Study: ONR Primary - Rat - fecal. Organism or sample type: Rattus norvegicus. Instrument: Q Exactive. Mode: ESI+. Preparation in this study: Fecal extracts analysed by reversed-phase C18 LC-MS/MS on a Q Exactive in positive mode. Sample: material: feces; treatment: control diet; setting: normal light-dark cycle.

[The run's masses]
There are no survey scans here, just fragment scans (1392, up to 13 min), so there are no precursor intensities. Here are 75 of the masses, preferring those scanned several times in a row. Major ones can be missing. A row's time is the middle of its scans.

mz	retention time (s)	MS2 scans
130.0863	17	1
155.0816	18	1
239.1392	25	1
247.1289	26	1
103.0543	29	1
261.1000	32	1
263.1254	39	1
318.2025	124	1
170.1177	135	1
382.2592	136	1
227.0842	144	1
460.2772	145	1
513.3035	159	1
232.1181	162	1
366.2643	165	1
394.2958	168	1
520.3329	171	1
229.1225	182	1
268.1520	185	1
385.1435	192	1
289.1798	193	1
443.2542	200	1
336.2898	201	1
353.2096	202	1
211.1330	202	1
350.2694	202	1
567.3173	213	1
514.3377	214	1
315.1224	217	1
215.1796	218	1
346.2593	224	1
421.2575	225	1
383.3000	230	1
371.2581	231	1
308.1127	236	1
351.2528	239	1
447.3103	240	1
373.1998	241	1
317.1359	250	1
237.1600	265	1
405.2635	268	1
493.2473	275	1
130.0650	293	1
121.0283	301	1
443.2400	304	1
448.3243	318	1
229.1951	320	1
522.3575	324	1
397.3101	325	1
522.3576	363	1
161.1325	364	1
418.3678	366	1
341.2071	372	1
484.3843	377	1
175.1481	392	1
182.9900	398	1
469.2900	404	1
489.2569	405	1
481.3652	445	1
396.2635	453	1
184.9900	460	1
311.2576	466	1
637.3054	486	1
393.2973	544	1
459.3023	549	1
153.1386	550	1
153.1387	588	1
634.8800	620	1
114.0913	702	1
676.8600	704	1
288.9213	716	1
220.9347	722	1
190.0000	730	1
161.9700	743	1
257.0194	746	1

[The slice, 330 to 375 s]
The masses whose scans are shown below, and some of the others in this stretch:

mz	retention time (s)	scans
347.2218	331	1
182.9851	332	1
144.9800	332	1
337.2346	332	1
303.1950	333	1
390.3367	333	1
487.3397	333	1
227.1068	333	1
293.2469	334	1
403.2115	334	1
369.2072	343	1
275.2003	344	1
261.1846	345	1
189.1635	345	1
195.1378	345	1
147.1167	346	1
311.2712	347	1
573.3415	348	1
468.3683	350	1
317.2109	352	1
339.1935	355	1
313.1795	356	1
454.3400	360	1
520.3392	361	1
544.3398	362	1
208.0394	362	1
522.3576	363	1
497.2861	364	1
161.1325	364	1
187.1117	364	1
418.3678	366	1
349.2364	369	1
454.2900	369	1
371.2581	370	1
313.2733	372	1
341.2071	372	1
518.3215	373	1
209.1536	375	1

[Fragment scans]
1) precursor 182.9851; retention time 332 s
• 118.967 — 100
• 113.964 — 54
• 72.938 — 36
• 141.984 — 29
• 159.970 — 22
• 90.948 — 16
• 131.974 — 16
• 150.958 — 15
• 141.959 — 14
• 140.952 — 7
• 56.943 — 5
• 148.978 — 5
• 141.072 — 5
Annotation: Likely inorganic or metal-containing ion. Confidence 0.80.

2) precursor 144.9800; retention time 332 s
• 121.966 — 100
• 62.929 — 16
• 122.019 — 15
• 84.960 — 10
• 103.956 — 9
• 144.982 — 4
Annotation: Likely inorganic or metal-containing ion. Confidence 0.80.

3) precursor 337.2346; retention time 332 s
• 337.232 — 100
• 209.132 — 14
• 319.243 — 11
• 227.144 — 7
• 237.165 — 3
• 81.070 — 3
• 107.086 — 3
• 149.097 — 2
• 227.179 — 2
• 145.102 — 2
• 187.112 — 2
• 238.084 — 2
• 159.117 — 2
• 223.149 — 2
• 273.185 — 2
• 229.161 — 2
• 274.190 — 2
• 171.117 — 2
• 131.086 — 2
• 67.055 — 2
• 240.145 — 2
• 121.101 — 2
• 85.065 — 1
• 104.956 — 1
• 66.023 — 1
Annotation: Low-mass fragments fit 131.086 C10H11+, 121.101 C9H13+, 107.086 C8H11+, 85.065 C5H9O+, 81.070 C6H9+, 67.055 C5H7+.

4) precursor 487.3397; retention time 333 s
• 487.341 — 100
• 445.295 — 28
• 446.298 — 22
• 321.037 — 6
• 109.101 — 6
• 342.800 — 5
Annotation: Likely formula C28H48O5 ([M+Na]+, ion C28H48NaO5+). Confidence 0.73. Class: Steroids and steroid derivatives.
Chance of each structure for C28H48O5 [M+Na]+: COC1CC2CC(O)CCC2(C)C2CC(O)C3(C)C(C(C)CCC(=O)OC(C)C)CCC3C12: 0.35 | none of these: 0.65
Peak assignments: m/z 109.101 C8H13+ | m/z 445.295 C25H42NaO5+ loss of C3H6 | m/z 487.341 C28H48NaO5+ precursor

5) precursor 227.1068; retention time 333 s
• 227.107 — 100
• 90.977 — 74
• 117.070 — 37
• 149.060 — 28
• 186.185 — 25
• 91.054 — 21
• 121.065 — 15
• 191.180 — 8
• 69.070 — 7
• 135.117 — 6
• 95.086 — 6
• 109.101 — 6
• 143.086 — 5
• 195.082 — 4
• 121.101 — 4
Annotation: Ion formula C15H15O2+; adduct and structure open.

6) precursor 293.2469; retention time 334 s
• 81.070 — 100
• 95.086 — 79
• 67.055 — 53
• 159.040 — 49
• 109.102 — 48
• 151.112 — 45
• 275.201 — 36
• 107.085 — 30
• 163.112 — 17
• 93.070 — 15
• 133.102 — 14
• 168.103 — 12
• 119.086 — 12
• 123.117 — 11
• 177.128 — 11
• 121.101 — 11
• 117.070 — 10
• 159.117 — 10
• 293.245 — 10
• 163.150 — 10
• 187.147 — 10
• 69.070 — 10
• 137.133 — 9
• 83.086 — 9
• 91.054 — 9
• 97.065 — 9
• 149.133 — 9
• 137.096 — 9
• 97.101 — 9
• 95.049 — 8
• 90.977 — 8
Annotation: Tentatively the lipid FA 18:3 methyl ester (C19H32O2, [M+H]+). Confidence 0.56.
Peak assignments: m/z 67.055 C5H7+ | m/z 69.070 C5H9+ | m/z 81.070 C6H9+ | m/z 83.086 C6H11+ | m/z 91.054 C7H7+ | m/z 93.070 C7H9+ | m/z 95.049 C6H7O+ | m/z 95.086 C7H11+ | m/z 97.065 C6H9O+ | m/z 97.101 C7H13+ | m/z 107.085 C8H11+ | m/z 109.102 C8H13+ | m/z 117.070 C9H9+ | m/z 119.086 C9H11+ | m/z 121.101 C9H13+ | m/z 123.117 C9H15+ | m/z 133.102 C10H13+ | m/z 137.096 C9H13O+ | m/z 137.133 C10H17+ | m/z 149.133 C11H17+ | m/z 151.112 C10H15O+ | m/z 159.117 C12H15+ | m/z 163.112 C11H15O+ | m/z 177.128 C12H17O+ | m/z 293.245 C19H33O2+ precursor

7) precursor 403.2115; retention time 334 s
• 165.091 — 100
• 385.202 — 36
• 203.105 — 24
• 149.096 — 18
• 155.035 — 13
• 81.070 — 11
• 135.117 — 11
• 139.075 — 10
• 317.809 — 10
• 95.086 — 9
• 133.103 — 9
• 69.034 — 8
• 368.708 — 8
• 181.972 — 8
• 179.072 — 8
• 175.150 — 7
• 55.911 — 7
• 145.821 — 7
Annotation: Tentative composition C23H31O6+. Confidence 0.88.
Chance of each structure for C23H30O6 [M+H]+: CCOc1cc(C2Oc3c(OCC)cc(CCCO)cc3C2CO)ccc1OC: 0.10 | none of these: 0.90
Peak assignments: m/z 69.034 C4H5O+ | m/z 81.070 C6H9+ | m/z 95.086 C7H11+ | m/z 135.117 C10H15+ | m/z 139.075 C8H11O2+ | m/z 149.096 C10H13O+ | m/z 155.035 C7H7O4+ | m/z 165.091 C10H13O2+ | m/z 385.202 C23H29O5+ loss of H2O

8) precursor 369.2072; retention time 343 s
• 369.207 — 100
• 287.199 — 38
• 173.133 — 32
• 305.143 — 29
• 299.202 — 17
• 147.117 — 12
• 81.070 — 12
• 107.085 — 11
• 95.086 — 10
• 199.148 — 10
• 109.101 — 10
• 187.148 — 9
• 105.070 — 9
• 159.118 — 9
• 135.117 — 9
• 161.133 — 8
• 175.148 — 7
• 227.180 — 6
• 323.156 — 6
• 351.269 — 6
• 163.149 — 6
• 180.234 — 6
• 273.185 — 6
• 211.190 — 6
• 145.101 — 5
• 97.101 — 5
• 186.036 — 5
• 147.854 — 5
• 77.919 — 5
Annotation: Low-mass fragments fit 173.133 C13H17+, 163.149 C12H19+, 161.133 C12H17+, 147.117 C11H15+, 145.101 C11H13+, 135.117 C10H15+, 109.101 C8H13+, 107.085 C8H11+, 105.070 C8H9+, 97.101 C7H13+, 95.086 C7H11+, 81.070 C6H9+.

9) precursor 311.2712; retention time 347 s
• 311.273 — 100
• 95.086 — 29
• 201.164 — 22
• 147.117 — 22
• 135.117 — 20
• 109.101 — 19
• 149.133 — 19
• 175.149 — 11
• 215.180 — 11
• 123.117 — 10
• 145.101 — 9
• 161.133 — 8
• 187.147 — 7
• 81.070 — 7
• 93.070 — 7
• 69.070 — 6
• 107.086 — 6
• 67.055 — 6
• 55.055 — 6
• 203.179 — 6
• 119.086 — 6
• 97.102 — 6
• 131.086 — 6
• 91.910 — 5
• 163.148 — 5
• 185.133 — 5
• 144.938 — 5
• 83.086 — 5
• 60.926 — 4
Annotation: Low-mass fragments fit 163.148 C12H19+, 161.133 C12H17+, 149.133 C11H17+, 147.117 C11H15+, 135.117 C10H15+, 123.117 C9H15+, 119.086 C9H11+, 109.101 C8H13+, 107.086 C8H11+, 97.102 C7H13+, 95.086 C7H11+, 93.070 C7H9+, 83.086 C6H11+, 81.070 C6H9+, 69.070 C5H9+, 67.055 C5H7+, 55.055 C4H7+.

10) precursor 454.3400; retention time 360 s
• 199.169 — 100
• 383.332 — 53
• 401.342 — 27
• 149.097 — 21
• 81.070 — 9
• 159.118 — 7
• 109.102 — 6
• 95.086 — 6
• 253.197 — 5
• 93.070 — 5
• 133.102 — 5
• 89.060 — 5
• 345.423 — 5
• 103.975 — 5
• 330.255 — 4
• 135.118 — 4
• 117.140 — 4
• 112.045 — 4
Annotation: Low-mass fragments fit 149.097 C10H13O+, 109.102 C8H13+, 95.086 C7H11+, 93.070 C7H9+, 81.070 C6H9+.

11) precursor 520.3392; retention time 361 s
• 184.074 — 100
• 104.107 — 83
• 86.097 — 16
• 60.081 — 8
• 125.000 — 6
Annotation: Lipid: LPC 18:2 (C26H50NO7P, [M+H]+).
Peak assignments: m/z 60.081 C3H10N+ | m/z 86.097 C5H12N+ | m/z 104.107 C5H14NO+ | m/z 125.000 C2H6O4P+ | m/z 184.074 C5H15NO4P+

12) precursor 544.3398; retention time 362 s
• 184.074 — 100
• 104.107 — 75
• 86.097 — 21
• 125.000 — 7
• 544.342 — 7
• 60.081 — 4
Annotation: LPC 20:4, C28H50NO7P, [M+H]+; lysophosphatidylcholine by its class-specific fragments.
Peak assignments: m/z 60.081 C3H10N+ | m/z 86.097 C5H12N+ | m/z 104.107 C5H14NO+ | m/z 125.000 C2H6O4P+ | m/z 184.074 C5H15NO4P+ | m/z 544.342 C28H51NO7P+ precursor

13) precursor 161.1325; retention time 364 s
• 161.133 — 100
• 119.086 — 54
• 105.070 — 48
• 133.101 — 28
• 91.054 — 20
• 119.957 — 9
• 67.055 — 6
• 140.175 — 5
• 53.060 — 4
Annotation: Ion formula C12H17+; adduct and structure open. Confidence 1.00.
Peak assignments: m/z 67.055 C5H7+ loss of C7H10 | m/z 91.054 C7H7+ loss of C5H10 | m/z 105.070 C8H9+ loss of C4H8 | m/z 119.086 C9H11+ loss of C3H6 | m/z 133.101 C10H13+ loss of C2H4 | m/z 161.133 C12H17+ precursor

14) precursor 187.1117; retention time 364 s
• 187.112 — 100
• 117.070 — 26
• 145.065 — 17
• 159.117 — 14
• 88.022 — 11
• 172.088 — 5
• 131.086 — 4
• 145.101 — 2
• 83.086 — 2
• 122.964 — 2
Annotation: Ion formula C13H15O+; adduct and structure open. Confidence 0.99.
Peak assignments: m/z 83.086 C6H11+ | m/z 117.070 C9H9+ loss of C4H6O | m/z 131.086 C10H11+ loss of C3H4O | m/z 145.065 C10H9O+ loss of C3H6 | m/z 145.101 C11H13+ loss of C2H2O | m/z 159.117 C12H15+ loss of CO | m/z 172.088 C12H12O+• | m/z 187.112 C13H15O+ precursor

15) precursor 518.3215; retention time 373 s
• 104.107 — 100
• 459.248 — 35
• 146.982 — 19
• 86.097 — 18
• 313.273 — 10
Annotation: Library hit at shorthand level: LPC 16:0 | C24H50NO7P | [M+Na]+. (lysophosphatidylcholine).
Peak assignments: m/z 86.097 C5H12N+ | m/z 104.107 C5H14NO+ | m/z 146.982 C2H5NaO4P+ | m/z 313.273 C19H37O3+ | m/z 459.248 C21H41NaO7P+ loss of C3H9N

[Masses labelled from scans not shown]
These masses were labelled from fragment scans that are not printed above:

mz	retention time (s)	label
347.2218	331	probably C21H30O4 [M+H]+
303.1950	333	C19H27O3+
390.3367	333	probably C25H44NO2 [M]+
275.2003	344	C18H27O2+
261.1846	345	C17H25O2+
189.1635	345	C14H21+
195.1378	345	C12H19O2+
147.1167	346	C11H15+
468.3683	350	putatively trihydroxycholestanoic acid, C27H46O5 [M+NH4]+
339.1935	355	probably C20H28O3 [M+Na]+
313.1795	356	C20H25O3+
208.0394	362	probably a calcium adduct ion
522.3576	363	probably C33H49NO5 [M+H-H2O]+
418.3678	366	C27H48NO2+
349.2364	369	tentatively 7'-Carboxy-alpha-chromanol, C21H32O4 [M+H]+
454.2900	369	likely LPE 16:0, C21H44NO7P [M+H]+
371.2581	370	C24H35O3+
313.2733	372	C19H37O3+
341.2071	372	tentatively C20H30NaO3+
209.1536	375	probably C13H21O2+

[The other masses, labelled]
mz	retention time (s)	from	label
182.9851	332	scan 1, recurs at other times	probably an inorganic or metal-containing ion (perhaps background, or a peak's tail)
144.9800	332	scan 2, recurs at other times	probably an inorganic or metal-containing ion (perhaps background, or a peak's tail)
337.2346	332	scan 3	no label
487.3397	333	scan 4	probably C28H48O5 [M+Na]+
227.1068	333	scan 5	probably C15H15O2+
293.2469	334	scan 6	tentatively FA 18:3 methyl ester, C19H32O2 [M+H]+
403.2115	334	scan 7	tentatively C23H31O6+
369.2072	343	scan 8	no label
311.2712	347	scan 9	no label
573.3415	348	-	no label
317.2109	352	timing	probably [M+H]+ of the molecule that gives 339.1935 (C20H28O3)
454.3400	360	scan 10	no label
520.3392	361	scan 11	LPC 18:2, C26H50NO7P [M+H]+
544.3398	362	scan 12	LPC 20:4, C28H50NO7P [M+H]+
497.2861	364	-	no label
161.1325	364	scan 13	C12H17+
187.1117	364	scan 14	C13H15O+
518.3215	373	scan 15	putatively LPC 16:0, C24H50NO7P [M+Na]+

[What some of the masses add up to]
- At 355 s, 2 masses probably come from one molecule, C20H28O3: 339.1935 [M+Na]+ and 317.2109 [M+H]+.